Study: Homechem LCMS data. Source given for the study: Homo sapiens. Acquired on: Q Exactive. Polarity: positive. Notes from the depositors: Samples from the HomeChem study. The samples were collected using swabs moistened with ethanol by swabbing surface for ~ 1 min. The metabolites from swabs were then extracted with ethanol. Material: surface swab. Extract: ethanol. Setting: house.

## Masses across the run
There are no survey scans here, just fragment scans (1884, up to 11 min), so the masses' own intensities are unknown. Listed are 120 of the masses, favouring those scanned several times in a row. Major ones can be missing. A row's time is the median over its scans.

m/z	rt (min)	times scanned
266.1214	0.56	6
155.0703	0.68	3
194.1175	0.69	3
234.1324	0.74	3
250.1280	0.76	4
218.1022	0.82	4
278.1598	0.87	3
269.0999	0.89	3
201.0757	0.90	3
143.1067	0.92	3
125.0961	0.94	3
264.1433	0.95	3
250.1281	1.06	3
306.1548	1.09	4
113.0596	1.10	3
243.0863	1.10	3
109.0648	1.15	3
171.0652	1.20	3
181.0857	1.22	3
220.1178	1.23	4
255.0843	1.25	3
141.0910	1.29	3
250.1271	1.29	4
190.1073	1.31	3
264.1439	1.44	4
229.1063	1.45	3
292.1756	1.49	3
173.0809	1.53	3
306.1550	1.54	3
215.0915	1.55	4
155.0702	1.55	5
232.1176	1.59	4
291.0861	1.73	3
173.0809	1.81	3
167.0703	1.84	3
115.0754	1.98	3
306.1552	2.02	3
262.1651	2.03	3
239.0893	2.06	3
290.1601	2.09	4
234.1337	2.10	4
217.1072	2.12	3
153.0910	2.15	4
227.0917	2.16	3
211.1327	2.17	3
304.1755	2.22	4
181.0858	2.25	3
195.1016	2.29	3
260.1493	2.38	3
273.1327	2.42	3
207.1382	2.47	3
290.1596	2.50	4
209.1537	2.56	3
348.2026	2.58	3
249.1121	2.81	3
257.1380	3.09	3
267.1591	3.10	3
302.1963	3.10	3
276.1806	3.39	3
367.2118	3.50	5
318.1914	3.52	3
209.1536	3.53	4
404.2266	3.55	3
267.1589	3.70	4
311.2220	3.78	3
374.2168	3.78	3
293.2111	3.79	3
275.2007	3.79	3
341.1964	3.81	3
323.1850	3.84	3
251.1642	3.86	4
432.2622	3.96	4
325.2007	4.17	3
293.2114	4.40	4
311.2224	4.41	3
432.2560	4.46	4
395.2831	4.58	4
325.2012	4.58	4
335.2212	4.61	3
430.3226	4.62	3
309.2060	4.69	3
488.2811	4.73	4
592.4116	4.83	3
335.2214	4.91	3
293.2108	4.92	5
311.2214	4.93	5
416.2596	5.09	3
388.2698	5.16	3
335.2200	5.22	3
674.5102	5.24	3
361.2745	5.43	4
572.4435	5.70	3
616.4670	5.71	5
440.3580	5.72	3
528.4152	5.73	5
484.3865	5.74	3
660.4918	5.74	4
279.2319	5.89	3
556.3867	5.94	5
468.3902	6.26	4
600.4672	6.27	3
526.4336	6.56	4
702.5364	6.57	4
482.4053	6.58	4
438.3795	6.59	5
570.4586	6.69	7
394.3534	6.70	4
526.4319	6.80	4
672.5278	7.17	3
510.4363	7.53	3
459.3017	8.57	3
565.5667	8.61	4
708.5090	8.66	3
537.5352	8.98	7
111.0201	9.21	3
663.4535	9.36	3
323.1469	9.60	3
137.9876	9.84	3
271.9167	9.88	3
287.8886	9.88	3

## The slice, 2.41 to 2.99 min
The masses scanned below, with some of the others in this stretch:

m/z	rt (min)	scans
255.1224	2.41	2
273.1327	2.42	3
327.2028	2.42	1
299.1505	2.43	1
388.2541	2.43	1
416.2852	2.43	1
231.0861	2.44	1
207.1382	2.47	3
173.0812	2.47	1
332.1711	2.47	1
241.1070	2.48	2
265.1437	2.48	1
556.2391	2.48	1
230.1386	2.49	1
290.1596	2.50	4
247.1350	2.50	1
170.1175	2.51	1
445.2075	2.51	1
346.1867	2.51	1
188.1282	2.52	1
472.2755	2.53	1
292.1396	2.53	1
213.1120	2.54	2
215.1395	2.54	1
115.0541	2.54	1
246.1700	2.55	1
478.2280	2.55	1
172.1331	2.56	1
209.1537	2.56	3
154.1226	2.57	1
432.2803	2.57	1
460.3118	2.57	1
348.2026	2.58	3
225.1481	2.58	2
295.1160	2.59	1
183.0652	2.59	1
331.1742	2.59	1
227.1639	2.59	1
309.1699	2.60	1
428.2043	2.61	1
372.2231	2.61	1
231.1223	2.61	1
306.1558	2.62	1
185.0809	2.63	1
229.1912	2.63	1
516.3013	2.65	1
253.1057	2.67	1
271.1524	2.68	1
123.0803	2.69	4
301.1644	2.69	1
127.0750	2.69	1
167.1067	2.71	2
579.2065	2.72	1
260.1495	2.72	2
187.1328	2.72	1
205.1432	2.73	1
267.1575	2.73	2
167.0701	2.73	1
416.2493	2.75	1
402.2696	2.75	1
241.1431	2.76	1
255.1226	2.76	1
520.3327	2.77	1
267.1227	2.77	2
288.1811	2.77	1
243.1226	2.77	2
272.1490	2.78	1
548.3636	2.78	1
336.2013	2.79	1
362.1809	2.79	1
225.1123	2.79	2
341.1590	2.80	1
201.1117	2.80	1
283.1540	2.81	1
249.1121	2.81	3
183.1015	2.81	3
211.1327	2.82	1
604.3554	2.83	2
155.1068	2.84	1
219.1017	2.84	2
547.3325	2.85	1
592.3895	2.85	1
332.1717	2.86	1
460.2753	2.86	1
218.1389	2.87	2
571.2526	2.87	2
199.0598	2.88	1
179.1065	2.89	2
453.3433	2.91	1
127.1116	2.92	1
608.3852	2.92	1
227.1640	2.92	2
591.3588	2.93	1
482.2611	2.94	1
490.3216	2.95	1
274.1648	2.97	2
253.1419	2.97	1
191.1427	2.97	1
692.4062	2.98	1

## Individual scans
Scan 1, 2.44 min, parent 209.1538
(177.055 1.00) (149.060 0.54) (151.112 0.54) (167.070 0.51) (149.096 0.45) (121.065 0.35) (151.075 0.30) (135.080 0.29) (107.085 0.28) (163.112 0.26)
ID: Ion formula C13H21O2+; adduct and structure open. Estimated probability 1.00.
Fragment ions:
- 163.112 C11H15O+
- 151.112 C10H15O+
- 151.075 C9H11O2+
- 149.096 C10H13O+
- 135.080 C9H11O+
- 121.065 C8H9O+
- 107.085 C8H11+

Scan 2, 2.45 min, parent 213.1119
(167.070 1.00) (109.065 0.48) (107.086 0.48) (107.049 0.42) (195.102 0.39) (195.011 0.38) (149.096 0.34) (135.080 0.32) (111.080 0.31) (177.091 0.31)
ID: Ion formula C11H17O4+; adduct and structure open. Estimated probability 1.00. Class: Phenols.
Fragment ions:
- 195.102 C11H15O3+
- 177.091 C11H13O2+
- 167.070 C9H11O3+
- 149.096 C10H13O+
- 135.080 C9H11O+
- 111.080 C7H11O+
- 109.065 C7H9O+
- 107.086 C8H11+
- 107.049 C7H7O+

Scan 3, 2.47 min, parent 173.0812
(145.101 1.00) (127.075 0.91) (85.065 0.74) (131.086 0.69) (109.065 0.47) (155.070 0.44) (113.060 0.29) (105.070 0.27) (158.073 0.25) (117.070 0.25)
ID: Ion formula probably C8H13O4+. This spectrum alone may not be enough to confirm it. Estimated probability 0.61.
Fragment ions:
- 155.070 C8H11O3+
- 127.075 C7H11O2+
- 113.060 C6H9O2+
- 109.065 C7H9O+
- 85.065 C5H9O+

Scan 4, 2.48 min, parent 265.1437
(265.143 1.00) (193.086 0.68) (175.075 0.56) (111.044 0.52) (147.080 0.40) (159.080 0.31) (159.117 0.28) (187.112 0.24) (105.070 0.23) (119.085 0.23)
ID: Ion formula C15H21O4+; adduct and structure open. Estimated probability 1.00.
Fragment ions:
- 265.143 C15H21O4+ (precursor)
- 193.086 C11H13O3+
- 187.112 C13H15O+
- 175.075 C11H11O2+
- 159.117 C12H15+
- 159.080 C11H11O+
- 147.080 C10H11O+
- 119.085 C9H11+
- 111.044 C6H7O2+
- 105.070 C8H9+

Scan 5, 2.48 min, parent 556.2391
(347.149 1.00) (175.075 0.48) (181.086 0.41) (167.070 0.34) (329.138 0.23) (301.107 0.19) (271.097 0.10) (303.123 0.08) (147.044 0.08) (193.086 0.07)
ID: C26H38NO12+; most likely C26H34O12 as [M+NH4]+. No structure assigned. Estimated probability 0.97. Class: 2-arylbenzofuran flavonoids.
Fragment ions:
- 347.149 C19H23O6+
- 329.138 C19H21O5+
- 303.123 C17H19O5+
- 301.107 C17H17O5+
- 271.097 C16H15O4+
- 193.086 C11H13O3+
- 181.086 C10H13O3+
- 175.075 C11H11O2+
- 167.070 C9H11O3+
- 147.044 C9H7O2+

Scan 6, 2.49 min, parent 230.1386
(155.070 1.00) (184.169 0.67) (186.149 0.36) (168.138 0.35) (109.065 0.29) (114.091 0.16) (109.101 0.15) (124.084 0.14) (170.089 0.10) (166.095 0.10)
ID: Ion formula C11H20NO4+; adduct and structure open. Estimated probability 0.97.
Fragment ions:
- 186.149 C10H20NO2+
- 168.138 C10H18NO+
- 155.070 C8H11O3+
- 114.091 C6H12NO+
- 109.101 C8H13+
- 109.065 C7H9O+

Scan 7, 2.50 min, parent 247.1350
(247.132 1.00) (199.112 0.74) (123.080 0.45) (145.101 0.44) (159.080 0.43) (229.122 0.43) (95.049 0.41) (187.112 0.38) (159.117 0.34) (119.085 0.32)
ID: No confident formula. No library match.

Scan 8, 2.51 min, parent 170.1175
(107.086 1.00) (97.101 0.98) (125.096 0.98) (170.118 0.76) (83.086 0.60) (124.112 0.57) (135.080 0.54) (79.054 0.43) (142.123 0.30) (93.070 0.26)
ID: Ion formula C9H16NO2+; adduct and structure open. Estimated probability 1.00.
Fragment ions:
- 170.118 C9H16NO2+ (precursor)
- 142.123 C8H16NO+
- 135.080 C9H11O+
- 125.096 C8H13O+
- 124.112 C8H14N+
- 107.086 C8H11+
- 97.101 C7H13+
- 93.070 C7H9+
- 83.086 C6H11+
- 79.054 C6H7+

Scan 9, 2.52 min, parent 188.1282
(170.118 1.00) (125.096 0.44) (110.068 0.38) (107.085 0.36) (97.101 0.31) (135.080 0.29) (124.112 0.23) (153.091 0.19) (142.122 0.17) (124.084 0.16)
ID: C9H18NO3+; most likely C9H17NO3 as [M+H]+. No structure assigned. Estimated probability 0.94. Class: Fatty Acyls.
Candidates for C9H17NO3 [M+H]+, with the chance of each:
- 0.52 9-amino-9-oxononanoic acid, NC(=O)CCCCCCCC(=O)O
- 0.07 8-amino-7-oxononanoic acid, CC(N)C(=O)CCCCCC(=O)O
- 0.05 8-amino-2-methyl-8-oxooctanoic acid, CC(CCCCCC(N)=O)C(=O)O
- 0.36 not listed
Fragment ions:
- 170.118 C9H16NO2+
- 153.091 C9H13O2+
- 142.122 C8H16NO+
- 135.080 C9H11O+
- 125.096 C8H13O+
- 124.112 C8H14N+
- 107.085 C8H11+
- 97.101 C7H13+

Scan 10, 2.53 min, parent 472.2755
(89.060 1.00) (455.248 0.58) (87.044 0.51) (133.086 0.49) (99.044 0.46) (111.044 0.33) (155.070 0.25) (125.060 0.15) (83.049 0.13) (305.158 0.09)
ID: C20H42NO11+; most likely C20H38O11 as [M+NH4]+. No structure assigned. Estimated probability 0.95.
Candidates for C20H38O11 [M+NH4]+, with the chance of each:
- 0.12 OCCOCCOCCOCCOC1COC2C(OCCOCCOCCO)COC12 (in silico)
- 0.03 OCCOCCOCCOCCOC=COC=COCCOCCOCCOCCO (in silico)
- 0.85 not listed
Fragment ions:
- 455.248 C20H39O11+
- 155.070 C8H11O3+
- 133.086 C6H13O3+
- 125.060 C7H9O2+
- 111.044 C6H7O2+
- 99.044 C5H7O2+
- 89.060 C4H9O2+
- 87.044 C4H7O2+
- 83.049 C5H7O+

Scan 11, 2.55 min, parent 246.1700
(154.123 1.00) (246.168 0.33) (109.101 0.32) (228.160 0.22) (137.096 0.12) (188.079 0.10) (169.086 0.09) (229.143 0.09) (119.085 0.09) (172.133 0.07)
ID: Ion formula C12H24NO4+; adduct and structure open. Estimated probability 1.00.
Fragment ions:
- 246.168 C12H24NO4+ (precursor)
- 229.143 C12H21O4+
- 228.160 C12H22NO3+
- 172.133 C9H18NO2+
- 169.086 C9H13O3+
- 154.123 C9H16NO+
- 137.096 C9H13O+
- 119.085 C9H11+
- 109.101 C8H13+

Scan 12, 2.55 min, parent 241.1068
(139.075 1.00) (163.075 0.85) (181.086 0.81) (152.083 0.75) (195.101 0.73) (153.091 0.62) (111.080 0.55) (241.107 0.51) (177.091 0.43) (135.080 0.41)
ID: C12H17O5+; most likely C12H16O5 as [M+H]+. No structure assigned. Estimated probability 0.84.
Candidates for C12H16O5 [M+H]+, with the chance of each:
- 0.05 CC(=O)C1(C)CC2(CC(C)(C)OC2=O)C(=O)O1
- 0.04 Acremine I, CC(C)(O)C1OC1C1=CC(=O)C2(C)OC2C1O
- 0.03 CC12CC3CCCC4CC(=O)OC(O1)C43OO2
- 0.88 not listed
Fragment ions:
- 241.107 C12H17O5+ (precursor)
- 195.101 C11H15O3+
- 181.086 C10H13O3+
- 177.091 C11H13O2+
- 163.075 C10H11O2+
- 153.091 C9H13O2+
- 152.083 C9H12O2+•
- 139.075 C8H11O2+
- 135.080 C9H11O+
- 111.080 C7H11O+

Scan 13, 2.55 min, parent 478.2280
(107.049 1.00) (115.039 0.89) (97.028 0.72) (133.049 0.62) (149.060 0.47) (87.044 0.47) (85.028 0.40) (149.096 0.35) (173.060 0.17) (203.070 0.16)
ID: [M+NH4]+ of C21H32O11; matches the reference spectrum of CC(CCc1ccc(O)cc1)OC1OC(COC2OCC(O)(CO)C2O)C(O)C(O)C1O. No standard was run, so an isomer is possible.
Fragment ions:
- 203.070 C12H11O3+
- 173.060 C11H9O2+
- 149.096 C10H13O+
- 149.060 C9H9O2+
- 133.049 C5H9O4+
- 115.039 C5H7O3+
- 107.049 C7H7O+
- 97.028 C5H5O2+
- 87.044 C4H7O2+
- 85.028 C4H5O2+

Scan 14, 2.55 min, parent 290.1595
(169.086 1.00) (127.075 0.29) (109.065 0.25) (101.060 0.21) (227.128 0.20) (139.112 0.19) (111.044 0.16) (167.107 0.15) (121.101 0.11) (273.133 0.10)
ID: Ion formula C13H24NO6+; adduct and structure open. Estimated probability 0.99.
Fragment ions:
- 273.133 C13H21O6+
- 227.128 C12H19O4+
- 169.086 C9H13O3+
- 167.107 C10H15O2+
- 139.112 C9H15O+
- 127.075 C7H11O2+
- 111.044 C6H7O2+
- 109.065 C7H9O+
- 101.060 C5H9O2+

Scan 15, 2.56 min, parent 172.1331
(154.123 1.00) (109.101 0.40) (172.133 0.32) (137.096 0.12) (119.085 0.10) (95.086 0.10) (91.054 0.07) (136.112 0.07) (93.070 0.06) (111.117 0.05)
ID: Putatively gabapentin (C9H17NO2, [M+H]+): NCC1(CC(=O)O)CCCCC1. Class: Organic acids and derivatives / Carboxylic acids and derivatives.
Fragment ions:
- 172.133 C9H18NO2+ (precursor)
- 154.123 C9H16NO+
- 137.096 C9H13O+
- 136.112 C9H14N+
- 119.085 C9H11+
- 109.101 C8H13+
- 95.086 C7H11+
- 93.070 C7H9+
- 91.054 C7H7+

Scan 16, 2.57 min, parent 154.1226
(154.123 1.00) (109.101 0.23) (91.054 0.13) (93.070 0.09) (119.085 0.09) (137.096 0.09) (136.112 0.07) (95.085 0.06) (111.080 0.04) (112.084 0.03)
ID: Appears at about the same time as scan 15, and together they fit one molecule, C9H17NO2, as [M+H]+ there and [M+H-H2O]+ here. So this ion is probably C9H16NO+.
Fragment ions:
- 154.123 C9H16NO+ (precursor)
- 137.096 C9H13O+
- 136.112 C9H14N+
- 119.085 C9H11+
- 111.080 C7H11O+
- 109.101 C8H13+
- 95.085 C7H11+
- 93.070 C7H9+
- 91.054 C7H7+

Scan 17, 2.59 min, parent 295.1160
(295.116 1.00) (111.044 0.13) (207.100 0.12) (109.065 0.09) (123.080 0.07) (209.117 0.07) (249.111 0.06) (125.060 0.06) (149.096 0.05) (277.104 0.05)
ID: Ion formula probably C13H20NaO6+. This ion alone may not settle the call. Estimated probability 0.86.
Fragment ions:
- 295.116 C13H20NaO6+ (precursor)
- 277.104 C13H18NaO5+
- 209.117 C12H17O3+
- 207.100 C10H16NaO3+
- 149.096 C10H13O+
- 125.060 C7H9O2+
- 111.044 C6H7O2+
- 109.065 C7H9O+

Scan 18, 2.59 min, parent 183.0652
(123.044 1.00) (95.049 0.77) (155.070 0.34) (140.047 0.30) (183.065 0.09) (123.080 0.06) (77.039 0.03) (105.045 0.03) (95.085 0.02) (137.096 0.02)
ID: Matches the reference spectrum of Syringaldehyde. Formula C9H10O4, ion [M+H]+, structure COc1cc(C=O)cc(OC)c1O.
Fragment ions:
- 183.065 C9H11O4+ (precursor)
- 155.070 C8H11O3+
- 140.047 C7H8O3+•
- 123.044 C7H7O2+
- 95.049 C6H7O+
- 77.039 C6H5+ phenyl

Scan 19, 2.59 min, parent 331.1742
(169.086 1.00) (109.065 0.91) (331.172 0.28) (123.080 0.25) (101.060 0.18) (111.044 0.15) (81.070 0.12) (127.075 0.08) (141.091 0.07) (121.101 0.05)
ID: Ion formula probably C16H27O7+. Estimated probability 0.82.
Fragment ions:
- 331.172 C16H27O7+ (precursor)
- 169.086 C9H13O3+
- 141.091 C8H13O2+
- 127.075 C7H11O2+
- 111.044 C6H7O2+
- 109.065 C7H9O+
- 101.060 C5H9O2+
- 81.070 C6H9+

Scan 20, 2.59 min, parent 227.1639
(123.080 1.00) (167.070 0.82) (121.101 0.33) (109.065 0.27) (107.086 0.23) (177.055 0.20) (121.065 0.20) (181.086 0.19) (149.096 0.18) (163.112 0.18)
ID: C13H23O3+; most likely C13H22O3 as [M+H]+. No structure assigned. A better scan would help confirm this. Estimated probability 0.92.
Fragment ions:
- 163.112 C11H15O+
- 149.096 C10H13O+
- 121.065 C8H9O+
- 109.065 C7H9O+
- 107.086 C8H11+

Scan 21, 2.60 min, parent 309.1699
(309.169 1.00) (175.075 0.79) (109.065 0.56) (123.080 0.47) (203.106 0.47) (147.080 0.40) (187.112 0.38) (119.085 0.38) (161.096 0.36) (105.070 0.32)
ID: Ion formula C17H25O5+; adduct and structure open. Estimated probability 0.99.
Fragment ions:
- 309.169 C17H25O5+ (precursor)
- 203.106 C13H15O2+
- 187.112 C13H15O+
- 175.075 C11H11O2+
- 161.096 C11H13O+
- 147.080 C10H11O+
- 119.085 C9H11+
- 109.065 C7H9O+
- 105.070 C8H9+

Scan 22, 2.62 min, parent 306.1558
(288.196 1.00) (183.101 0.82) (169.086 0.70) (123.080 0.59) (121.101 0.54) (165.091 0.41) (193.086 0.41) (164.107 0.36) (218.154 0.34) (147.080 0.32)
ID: Ion formula C13H24NO7+; adduct and structure open. Estimated probability 0.96.
Fragment ions:
- 193.086 C11H13O3+
- 183.101 C10H15O3+
- 169.086 C9H13O3+
- 165.091 C10H13O2+
- 164.107 C10H14NO+
- 147.080 C10H11O+

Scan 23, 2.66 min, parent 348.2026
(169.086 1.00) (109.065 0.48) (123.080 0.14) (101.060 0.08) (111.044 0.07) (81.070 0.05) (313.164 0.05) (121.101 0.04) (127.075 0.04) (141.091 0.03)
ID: C16H30NO7+; most likely C16H26O7 as [M+NH4]+. No structure assigned. Estimated probability 0.96.
Fragment ions:
- 313.164 C16H25O6+
- 169.086 C9H13O3+
- 111.044 C6H7O2+
- 109.065 C7H9O+
- 101.060 C5H9O2+
- 81.070 C6H9+

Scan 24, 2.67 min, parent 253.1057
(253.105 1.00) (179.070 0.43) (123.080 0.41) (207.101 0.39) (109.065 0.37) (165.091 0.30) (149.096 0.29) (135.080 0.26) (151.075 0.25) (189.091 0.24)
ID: Ion formula probably C11H18NaO5+. This ion alone may not settle the call. Estimated probability 0.81.
Fragment ions:
- 253.105 C11H18NaO5+ (precursor)
- 179.070 C10H11O3+
- 165.091 C10H13O2+
- 151.075 C9H11O2+
- 149.096 C10H13O+
- 135.080 C9H11O+
- 109.065 C7H9O+

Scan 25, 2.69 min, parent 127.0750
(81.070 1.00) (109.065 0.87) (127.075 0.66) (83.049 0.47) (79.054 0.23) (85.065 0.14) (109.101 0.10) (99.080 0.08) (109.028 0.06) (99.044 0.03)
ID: Ion formula C7H11O2+; adduct and structure open. Estimated probability 1.00.
Fragment ions:
- 127.075 C7H11O2+ (precursor)
- 109.065 C7H9O+
- 99.080 C6H11O+
- 85.065 C5H9O+
- 83.049 C5H7O+
- 81.070 C6H9+
- 79.054 C6H7+

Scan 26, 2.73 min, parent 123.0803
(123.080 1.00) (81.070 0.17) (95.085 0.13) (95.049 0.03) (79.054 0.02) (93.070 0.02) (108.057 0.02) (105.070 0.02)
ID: Ion formula C8H11O+; adduct and structure open. Estimated probability 1.00.
Fragment ions:
- 108.057 C7H8O+•
- 105.070 C8H9+
- 95.085 C7H11+
- 95.049 C6H7O+
- 93.070 C7H9+
- 81.070 C6H9+
- 79.054 C6H7+

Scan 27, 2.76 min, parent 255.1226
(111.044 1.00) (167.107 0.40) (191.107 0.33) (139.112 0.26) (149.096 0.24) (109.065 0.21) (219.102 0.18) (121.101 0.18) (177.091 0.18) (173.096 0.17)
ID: Ion formula C13H19O5+; adduct and structure open. Estimated probability 0.99.
Fragment ions:
- 219.102 C13H15O3+
- 191.107 C12H15O2+
- 177.091 C11H13O2+
- 173.096 C12H13O+
- 167.107 C10H15O2+
- 149.096 C10H13O+
- 139.112 C9H15O+
- 111.044 C6H7O2+
- 109.065 C7H9O+

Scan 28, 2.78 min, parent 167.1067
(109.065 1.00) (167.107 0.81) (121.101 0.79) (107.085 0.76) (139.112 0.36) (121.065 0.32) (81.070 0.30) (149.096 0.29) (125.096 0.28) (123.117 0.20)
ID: Ion formula C10H15O2+; adduct and structure open. Estimated probability 1.00.
Fragment ions:
- 167.107 C10H15O2+ (precursor)
- 149.096 C10H13O+
- 139.112 C9H15O+
- 125.096 C8H13O+
- 123.117 C9H15+
- 121.065 C8H9O+
- 109.065 C7H9O+
- 107.085 C8H11+
- 81.070 C6H9+

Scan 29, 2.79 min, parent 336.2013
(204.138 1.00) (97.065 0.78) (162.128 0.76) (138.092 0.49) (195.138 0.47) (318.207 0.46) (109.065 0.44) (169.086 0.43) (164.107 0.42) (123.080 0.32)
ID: Ion formula probably C15H30NO7+. This ion alone may not settle the call. Estimated probability 0.75.
Fragment ions:
- 204.138 C13H18NO+
- 195.138 C12H19O2+
- 169.086 C9H13O3+
- 164.107 C10H14NO+
- 162.128 C11H16N+
- 138.092 C8H12NO+
- 109.065 C7H9O+
- 97.065 C6H9O+

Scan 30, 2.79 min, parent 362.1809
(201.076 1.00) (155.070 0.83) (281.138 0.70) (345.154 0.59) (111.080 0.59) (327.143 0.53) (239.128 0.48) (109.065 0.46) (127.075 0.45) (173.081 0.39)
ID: C16H28NO8+; most likely C16H24O8 as [M+NH4]+. No structure assigned. Estimated probability 0.95.
Fragment ions:
- 345.154 C16H25O8+
- 327.143 C16H23O7+
- 281.138 C15H21O5+
- 239.128 C13H19O4+
- 201.076 C9H13O5+
- 173.081 C8H13O4+
- 155.070 C8H11O3+
- 127.075 C7H11O2+
- 111.080 C7H11O+
- 109.065 C7H9O+

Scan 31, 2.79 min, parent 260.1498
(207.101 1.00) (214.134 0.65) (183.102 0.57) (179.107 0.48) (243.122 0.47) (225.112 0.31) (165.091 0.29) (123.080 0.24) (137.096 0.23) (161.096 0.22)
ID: C12H22NO5+; most likely C12H18O5 as [M+NH4]+. No structure assigned. Estimated probability 0.96.
Candidates for C12H18O5 [M+NH4]+, with the chance of each:
- 0.09 O=C(O)CC1CCC2OC3CC2(CCC3O)O1
- 0.04 8-hydroxy-2,7-dimethyldeca-2,4-dienedioic acid, CC(=CC=CCC(C)C(O)CC(=O)O)C(=O)O
- 0.87 not listed
Fragment ions:
- 243.122 C12H19O5+
- 225.112 C12H17O4+
- 207.101 C12H15O3+
- 183.102 C10H15O3+
- 179.107 C11H15O2+
- 165.091 C10H13O2+
- 161.096 C11H13O+
- 137.096 C9H13O+

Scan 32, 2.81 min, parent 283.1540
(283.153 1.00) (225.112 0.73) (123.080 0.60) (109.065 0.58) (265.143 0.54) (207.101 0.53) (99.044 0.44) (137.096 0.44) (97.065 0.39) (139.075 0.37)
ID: Ion formula C15H23O5+; adduct and structure open. A better scan would help confirm this. Estimated probability 0.98.
Candidates for C15H22O5 [M+H]+, with the chance of each:
- 0.40 artemisinin, CC1CCC2C(C)C(=O)OC3OC4(C)CCC1C32OO4
- 0.10 CC1CCC2CC(=O)OC3(C)OC4(C)CCC1C23OO4
- 0.09 CC1COC2OC3(C)CCC4C(C)C(=O)CC1C24OO3
- 0.08 CCC1C(=O)OC2OC3(C)CCC4CCCC1C42OO3
- 0.03 2,5,8,11,14-Pentadecanepentone, CC(=O)CCC(=O)CCC(=O)CCC(=O)CCC(C)=O
- 0.30 not listed
Fragment ions:
- 283.153 C15H23O5+ (precursor)
- 265.143 C15H21O4+
- 225.112 C12H17O4+
- 207.101 C12H15O3+
- 139.075 C8H11O2+
- 137.096 C9H13O+
- 109.065 C7H9O+
- 99.044 C5H7O2+
- 97.065 C6H9O+

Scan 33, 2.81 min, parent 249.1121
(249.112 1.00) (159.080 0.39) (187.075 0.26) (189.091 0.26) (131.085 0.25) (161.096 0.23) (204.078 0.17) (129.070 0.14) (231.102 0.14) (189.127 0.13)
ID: Ion formula C14H17O4+; adduct and structure open. Estimated probability 1.00.
Fragment ions:
- 249.112 C14H17O4+ (precursor)
- 231.102 C14H15O3+
- 204.078 C12H12O3+•
- 189.091 C12H13O2+
- 187.075 C12H11O2+
- 161.096 C11H13O+
- 159.080 C11H11O+
- 131.085 C10H11+
- 129.070 C10H9+

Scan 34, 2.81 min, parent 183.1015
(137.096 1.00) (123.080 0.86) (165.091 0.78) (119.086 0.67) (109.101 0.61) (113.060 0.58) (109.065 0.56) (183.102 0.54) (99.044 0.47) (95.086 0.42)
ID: Ion formula C10H15O3+; adduct and structure open. Estimated probability 1.00.
Fragment ions:
- 183.102 C10H15O3+ (precursor)
- 165.091 C10H13O2+
- 137.096 C9H13O+
- 119.086 C9H11+
- 113.060 C6H9O2+
- 109.101 C8H13+
- 109.065 C7H9O+
- 99.044 C5H7O2+
- 95.086 C7H11+

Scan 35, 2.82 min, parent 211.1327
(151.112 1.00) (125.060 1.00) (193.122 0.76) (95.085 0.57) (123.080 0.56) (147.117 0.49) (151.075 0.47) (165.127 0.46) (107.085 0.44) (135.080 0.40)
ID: Level 3: related to the [M+H-H2O]+ ion of 2-(6-hydroxy-6-methyloctyl)-2H-furan-5-one, CCC(C)(O)CCCCCC1C=CC(=O)O1, with +O -CH2 (+1.9793 Da). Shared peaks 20, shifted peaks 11. That gives C12H19O3+. Treat the relationship as a lead only.
Fragment ions:
- 193.122 C12H17O2+
- 165.127 C11H17O+
- 151.112 C10H15O+
- 151.075 C9H11O2+
- 147.117 C11H15+
- 135.080 C9H11O+
- 125.060 C7H9O2+
- 107.085 C8H11+
- 95.085 C7H11+

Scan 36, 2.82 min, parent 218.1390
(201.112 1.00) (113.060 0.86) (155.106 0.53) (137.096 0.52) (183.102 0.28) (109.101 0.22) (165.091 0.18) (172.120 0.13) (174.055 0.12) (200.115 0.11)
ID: C10H20NO4+; most likely C10H16O4 as [M+NH4]+. No structure assigned. Estimated probability 0.96.
Fragment ions:
- 201.112 C10H17O4+
- 183.102 C10H15O3+
- 165.091 C10H13O2+
- 155.106 C9H15O2+
- 137.096 C9H13O+
- 113.060 C6H9O2+
- 109.101 C8H13+

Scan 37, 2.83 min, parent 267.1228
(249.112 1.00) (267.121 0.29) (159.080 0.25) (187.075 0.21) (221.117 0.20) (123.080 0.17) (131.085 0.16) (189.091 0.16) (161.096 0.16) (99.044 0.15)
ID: C14H19O5+; most likely C14H18O5 as [M+H]+. No structure assigned. Estimated probability 0.72.
Fragment ions:
- 267.121 C14H19O5+ (precursor)
- 249.112 C14H17O4+
- 221.117 C13H17O3+
- 189.091 C12H13O2+
- 187.075 C12H11O2+
- 161.096 C11H13O+
- 159.080 C11H11O+
- 131.085 C10H11+
- 99.044 C5H7O2+

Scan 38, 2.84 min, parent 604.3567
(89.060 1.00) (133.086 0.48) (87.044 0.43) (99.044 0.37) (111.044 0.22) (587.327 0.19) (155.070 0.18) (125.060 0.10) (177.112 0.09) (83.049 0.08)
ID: C26H54NO14+; most likely C26H50O14 as [M+NH4]+. No structure assigned. Estimated probability 0.96.
Fragment ions:
- 587.327 C26H51O14+
- 177.112 C8H17O4+
- 155.070 C8H11O3+
- 133.086 C6H13O3+
- 125.060 C7H9O2+
- 111.044 C6H7O2+
- 99.044 C5H7O2+
- 89.060 C4H9O2+
- 87.044 C4H7O2+
- 83.049 C5H7O+

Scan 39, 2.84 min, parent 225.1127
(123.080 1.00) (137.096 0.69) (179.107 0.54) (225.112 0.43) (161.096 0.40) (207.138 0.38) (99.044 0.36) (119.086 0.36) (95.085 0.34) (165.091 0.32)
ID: Elutes with scan 31, and together they fit one molecule, C12H18O5, as [M+NH4]+ there and [M+H-H2O]+ here. So this ion is probably C12H17O4+.
Fragment ions:
- 225.112 C12H17O4+ (precursor)
- 179.107 C11H15O2+
- 165.091 C10H13O2+
- 161.096 C11H13O+
- 137.096 C9H13O+
- 119.086 C9H11+
- 99.044 C5H7O2+
- 95.085 C7H11+

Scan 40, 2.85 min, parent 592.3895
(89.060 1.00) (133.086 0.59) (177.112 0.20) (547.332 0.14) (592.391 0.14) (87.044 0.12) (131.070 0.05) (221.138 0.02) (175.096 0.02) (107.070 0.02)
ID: C26H58NO13+; most likely C26H54O13 as [M+NH4]+. No structure assigned. Estimated probability 0.77.
Candidates for C26H54O13 [M+NH4]+, with the chance of each:
- 0.43 CCOCCOCCOCCOCCOCCOCCOCCOCCOCCOCCOCCOCCO
- 0.05 OCCOCCOCCOCCOCCOCCCCOCCOCCOCCOCCOCCOCCO
- 0.52 not listed
Fragment ions:
- 592.391 C26H58NO13+ (precursor)
- 547.332 C24H51O13+
- 177.112 C8H17O4+
- 133.086 C6H13O3+
- 131.070 C6H11O3+
- 89.060 C4H9O2+
- 87.044 C4H7O2+

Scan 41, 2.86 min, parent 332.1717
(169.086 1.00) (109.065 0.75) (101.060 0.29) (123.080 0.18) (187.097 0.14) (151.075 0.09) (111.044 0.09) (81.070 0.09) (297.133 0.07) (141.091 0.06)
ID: C15H26NO7+; most likely C15H22O7 as [M+NH4]+. No structure assigned. Estimated probability 0.96.
Fragment ions:
- 297.133 C15H21O6+
- 187.097 C9H15O4+
- 169.086 C9H13O3+
- 151.075 C9H11O2+
- 141.091 C8H13O2+
- 111.044 C6H7O2+
- 109.065 C7H9O+
- 101.060 C5H9O2+
- 81.070 C6H9+

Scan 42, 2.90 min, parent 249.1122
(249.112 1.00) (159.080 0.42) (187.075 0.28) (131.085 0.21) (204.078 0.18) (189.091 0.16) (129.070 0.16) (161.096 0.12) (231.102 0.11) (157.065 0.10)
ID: Elutes with scan 37, and the two masses fit one molecule, C14H18O5, as [M+H]+ there and [M+H-H2O]+ here. So this ion is probably C14H17O4+.
Fragment ions:
- 249.112 C14H17O4+ (precursor)
- 231.102 C14H15O3+
- 204.078 C12H12O3+•
- 189.091 C12H13O2+
- 187.075 C12H11O2+
- 161.096 C11H13O+
- 159.080 C11H11O+
- 157.065 C11H9O+
- 131.085 C10H11+
- 129.070 C10H9+

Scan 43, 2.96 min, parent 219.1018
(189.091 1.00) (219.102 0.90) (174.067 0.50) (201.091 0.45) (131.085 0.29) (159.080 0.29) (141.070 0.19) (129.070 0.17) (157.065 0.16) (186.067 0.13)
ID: Ion formula C13H15O3+; adduct and structure open. Estimated probability 1.00.
Fragment ions:
- 219.102 C13H15O3+ (precursor)
- 201.091 C13H13O2+
- 189.091 C12H13O2+
- 186.067 C12H10O2+•
- 174.067 C11H10O2+•
- 159.080 C11H11O+
- 157.065 C11H9O+
- 141.070 C11H9+
- 131.085 C10H11+
- 129.070 C10H9+

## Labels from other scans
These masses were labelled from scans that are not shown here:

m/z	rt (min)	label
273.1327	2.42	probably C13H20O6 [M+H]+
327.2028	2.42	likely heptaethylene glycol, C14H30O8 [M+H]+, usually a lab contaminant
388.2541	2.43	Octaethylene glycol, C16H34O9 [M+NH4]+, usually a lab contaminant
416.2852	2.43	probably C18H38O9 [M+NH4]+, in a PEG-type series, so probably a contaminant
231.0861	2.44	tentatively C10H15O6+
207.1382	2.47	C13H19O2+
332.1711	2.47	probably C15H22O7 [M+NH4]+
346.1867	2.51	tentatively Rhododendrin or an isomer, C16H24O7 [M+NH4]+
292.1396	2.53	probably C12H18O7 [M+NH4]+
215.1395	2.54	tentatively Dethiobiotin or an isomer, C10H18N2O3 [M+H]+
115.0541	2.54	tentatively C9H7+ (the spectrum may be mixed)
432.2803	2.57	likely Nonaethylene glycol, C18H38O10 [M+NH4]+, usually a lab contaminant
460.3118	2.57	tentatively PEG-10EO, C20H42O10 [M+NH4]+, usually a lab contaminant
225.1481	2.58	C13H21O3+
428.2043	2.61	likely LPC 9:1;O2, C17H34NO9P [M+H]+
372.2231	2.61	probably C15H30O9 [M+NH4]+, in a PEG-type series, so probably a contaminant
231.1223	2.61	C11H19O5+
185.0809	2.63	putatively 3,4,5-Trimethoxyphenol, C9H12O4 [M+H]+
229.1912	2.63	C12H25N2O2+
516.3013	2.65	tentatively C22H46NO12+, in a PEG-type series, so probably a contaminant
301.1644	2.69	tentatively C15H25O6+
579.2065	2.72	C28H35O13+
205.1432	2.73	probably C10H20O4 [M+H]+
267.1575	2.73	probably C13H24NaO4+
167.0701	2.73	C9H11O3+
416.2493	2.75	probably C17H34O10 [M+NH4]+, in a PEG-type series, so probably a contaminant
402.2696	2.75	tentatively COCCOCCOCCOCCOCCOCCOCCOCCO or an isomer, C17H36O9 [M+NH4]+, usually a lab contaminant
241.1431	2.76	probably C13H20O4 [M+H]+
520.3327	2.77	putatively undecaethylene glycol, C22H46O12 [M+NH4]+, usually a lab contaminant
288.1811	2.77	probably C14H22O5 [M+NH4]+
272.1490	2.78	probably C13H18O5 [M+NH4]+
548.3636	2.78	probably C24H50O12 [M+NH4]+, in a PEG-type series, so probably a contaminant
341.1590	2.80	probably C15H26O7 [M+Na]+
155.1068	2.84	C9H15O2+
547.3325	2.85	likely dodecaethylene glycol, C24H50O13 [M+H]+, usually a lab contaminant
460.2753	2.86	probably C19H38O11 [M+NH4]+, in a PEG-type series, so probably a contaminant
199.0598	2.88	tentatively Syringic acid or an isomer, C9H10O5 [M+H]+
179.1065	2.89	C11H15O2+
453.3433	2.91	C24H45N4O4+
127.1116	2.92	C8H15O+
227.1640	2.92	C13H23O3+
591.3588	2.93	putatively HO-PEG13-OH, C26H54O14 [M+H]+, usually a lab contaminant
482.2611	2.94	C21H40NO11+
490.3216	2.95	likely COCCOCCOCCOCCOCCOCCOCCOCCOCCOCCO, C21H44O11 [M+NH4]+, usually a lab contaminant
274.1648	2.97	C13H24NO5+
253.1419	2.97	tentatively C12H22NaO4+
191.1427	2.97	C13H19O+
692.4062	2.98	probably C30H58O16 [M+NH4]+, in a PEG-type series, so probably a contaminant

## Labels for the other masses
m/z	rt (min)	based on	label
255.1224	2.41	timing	probably [M+H-H2O]+ of the molecule that gives 273.1327 (C13H20O6)
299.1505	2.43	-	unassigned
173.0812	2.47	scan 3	tentatively C8H13O4+
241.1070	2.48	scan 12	probably C12H16O5 [M+H]+
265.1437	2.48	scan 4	C15H21O4+
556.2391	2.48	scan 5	probably C26H34O12 [M+NH4]+
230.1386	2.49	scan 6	C11H20NO4+
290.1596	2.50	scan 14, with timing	probably [M+NH4]+ of the molecule that gives 273.1327 (C13H20O6)
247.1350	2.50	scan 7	unassigned
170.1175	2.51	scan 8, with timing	probably [M+H-H2O]+ of the molecule that gives 188.1282 (C9H17NO3)
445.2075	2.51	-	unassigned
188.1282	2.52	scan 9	probably C9H17NO3 [M+H]+
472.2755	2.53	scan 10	probably C20H38O11 [M+NH4]+, in a PEG-type series, so probably a contaminant
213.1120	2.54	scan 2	C11H17O4+
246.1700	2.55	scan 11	C12H24NO4+
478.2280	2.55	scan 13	putatively CC(CCc1ccc(O)cc1)OC1OC(COC2OCC(O)(CO)C2O)C(O)C(O)C1O or an isomer, C21H32O11 [M+NH4]+
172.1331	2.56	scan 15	putatively gabapentin, C9H17NO2 [M+H]+
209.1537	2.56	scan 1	C13H21O2+
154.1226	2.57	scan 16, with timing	probably [M+H-H2O]+ of the molecule that gives 172.1331 (putatively gabapentin)
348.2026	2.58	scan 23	probably C16H26O7 [M+NH4]+
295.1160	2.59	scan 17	tentatively C13H20NaO6+
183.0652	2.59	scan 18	putatively Syringaldehyde, C9H10O4 [M+H]+
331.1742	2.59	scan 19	tentatively C16H27O7+
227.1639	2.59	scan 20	probably C13H22O3 [M+H]+
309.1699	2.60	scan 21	C17H25O5+
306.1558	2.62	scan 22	C13H24NO7+
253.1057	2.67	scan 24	tentatively C11H18NaO5+
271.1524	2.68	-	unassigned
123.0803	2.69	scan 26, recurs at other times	C8H11O+ (perhaps background, or a peak's tail)
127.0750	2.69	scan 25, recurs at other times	C7H11O2+ (perhaps background, or a peak's tail)
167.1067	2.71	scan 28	C10H15O2+
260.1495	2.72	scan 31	probably C12H18O5 [M+NH4]+
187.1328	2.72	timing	probably [M+H-H2O]+ of the molecule that gives 205.1432 (C10H20O4)
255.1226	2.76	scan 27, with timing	probably [M+H]+ of the molecule that gives 272.1490 (C13H18O5)
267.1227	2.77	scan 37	probably C14H18O5 [M+H]+
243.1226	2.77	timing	probably [M+H]+ of the molecule that gives 260.1495 (C12H18O5)
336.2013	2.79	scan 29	tentatively C15H30NO7+
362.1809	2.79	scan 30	probably C16H24O8 [M+NH4]+
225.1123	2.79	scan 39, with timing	probably [M+H-H2O]+ of the molecule that gives 260.1495 (C12H18O5)
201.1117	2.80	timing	probably [M+H]+ of the molecule that gives 218.1389 (C10H16O4)
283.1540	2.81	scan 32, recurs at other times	probably C15H23O5+ (perhaps background, or a peak's tail)
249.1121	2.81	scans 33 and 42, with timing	probably [M+H-H2O]+ of the molecule that gives 267.1227 (C14H18O5)
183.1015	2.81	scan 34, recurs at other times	C10H15O3+ (perhaps background, or a peak's tail)
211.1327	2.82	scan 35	C12H19O3+
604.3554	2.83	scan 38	probably C26H50O14 [M+NH4]+, in a PEG-type series, so probably a contaminant
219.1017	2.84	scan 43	C13H15O3+
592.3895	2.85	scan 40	probably C26H54O13 [M+NH4]+, in a PEG-type series, so probably a contaminant
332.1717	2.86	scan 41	probably C15H22O7 [M+NH4]+
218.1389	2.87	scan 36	probably C10H16O4 [M+NH4]+
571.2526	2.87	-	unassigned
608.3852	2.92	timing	probably [M+NH4]+ of the molecule that gives 591.3588 (putatively HO-PEG13-OH), usually a lab contaminant

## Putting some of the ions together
- At 2.42 min, 3 masses probably come from one molecule, C13H20O6: 273.1327 [M+H]+, 290.1596 [M+NH4]+ and 255.1224 [M+H-H2O]+.
- At 2.52 min, 2 masses probably come from one molecule, C9H17NO3: 188.1282 [M+H]+ and 170.1175 [M+H-H2O]+.
- At 2.56 min, 2 masses probably come from one molecule, putatively gabapentin (C9H17NO2): 172.1331 [M+H]+ and 154.1226 [M+H-H2O]+.
- At 2.72 min, 3 masses probably come from one molecule, C12H18O5: 260.1495 [M+NH4]+, 243.1226 [M+H]+ and 225.1123 [M+H-H2O]+.
- At 2.73 min, 2 masses probably come from one molecule, C10H20O4: 205.1432 [M+H]+ and 187.1328 [M+H-H2O]+.
- At 2.77 min, 2 masses probably come from one molecule, C14H18O5: 267.1227 [M+H]+ and 249.1121 [M+H-H2O]+.
- At 2.78 min, 2 masses probably come from one molecule, C13H18O5: 272.1490 [M+NH4]+ and 255.1226 [M+H]+.
- At 2.87 min, 2 masses probably come from one molecule, C10H16O4: 218.1389 [M+NH4]+ and 201.1117 [M+H]+.
- At 2.93 min, 2 masses probably come from one molecule, putatively HO-PEG13-OH (C26H54O14), usually a lab contaminant: 591.3588 [M+H]+ and 608.3852 [M+NH4]+.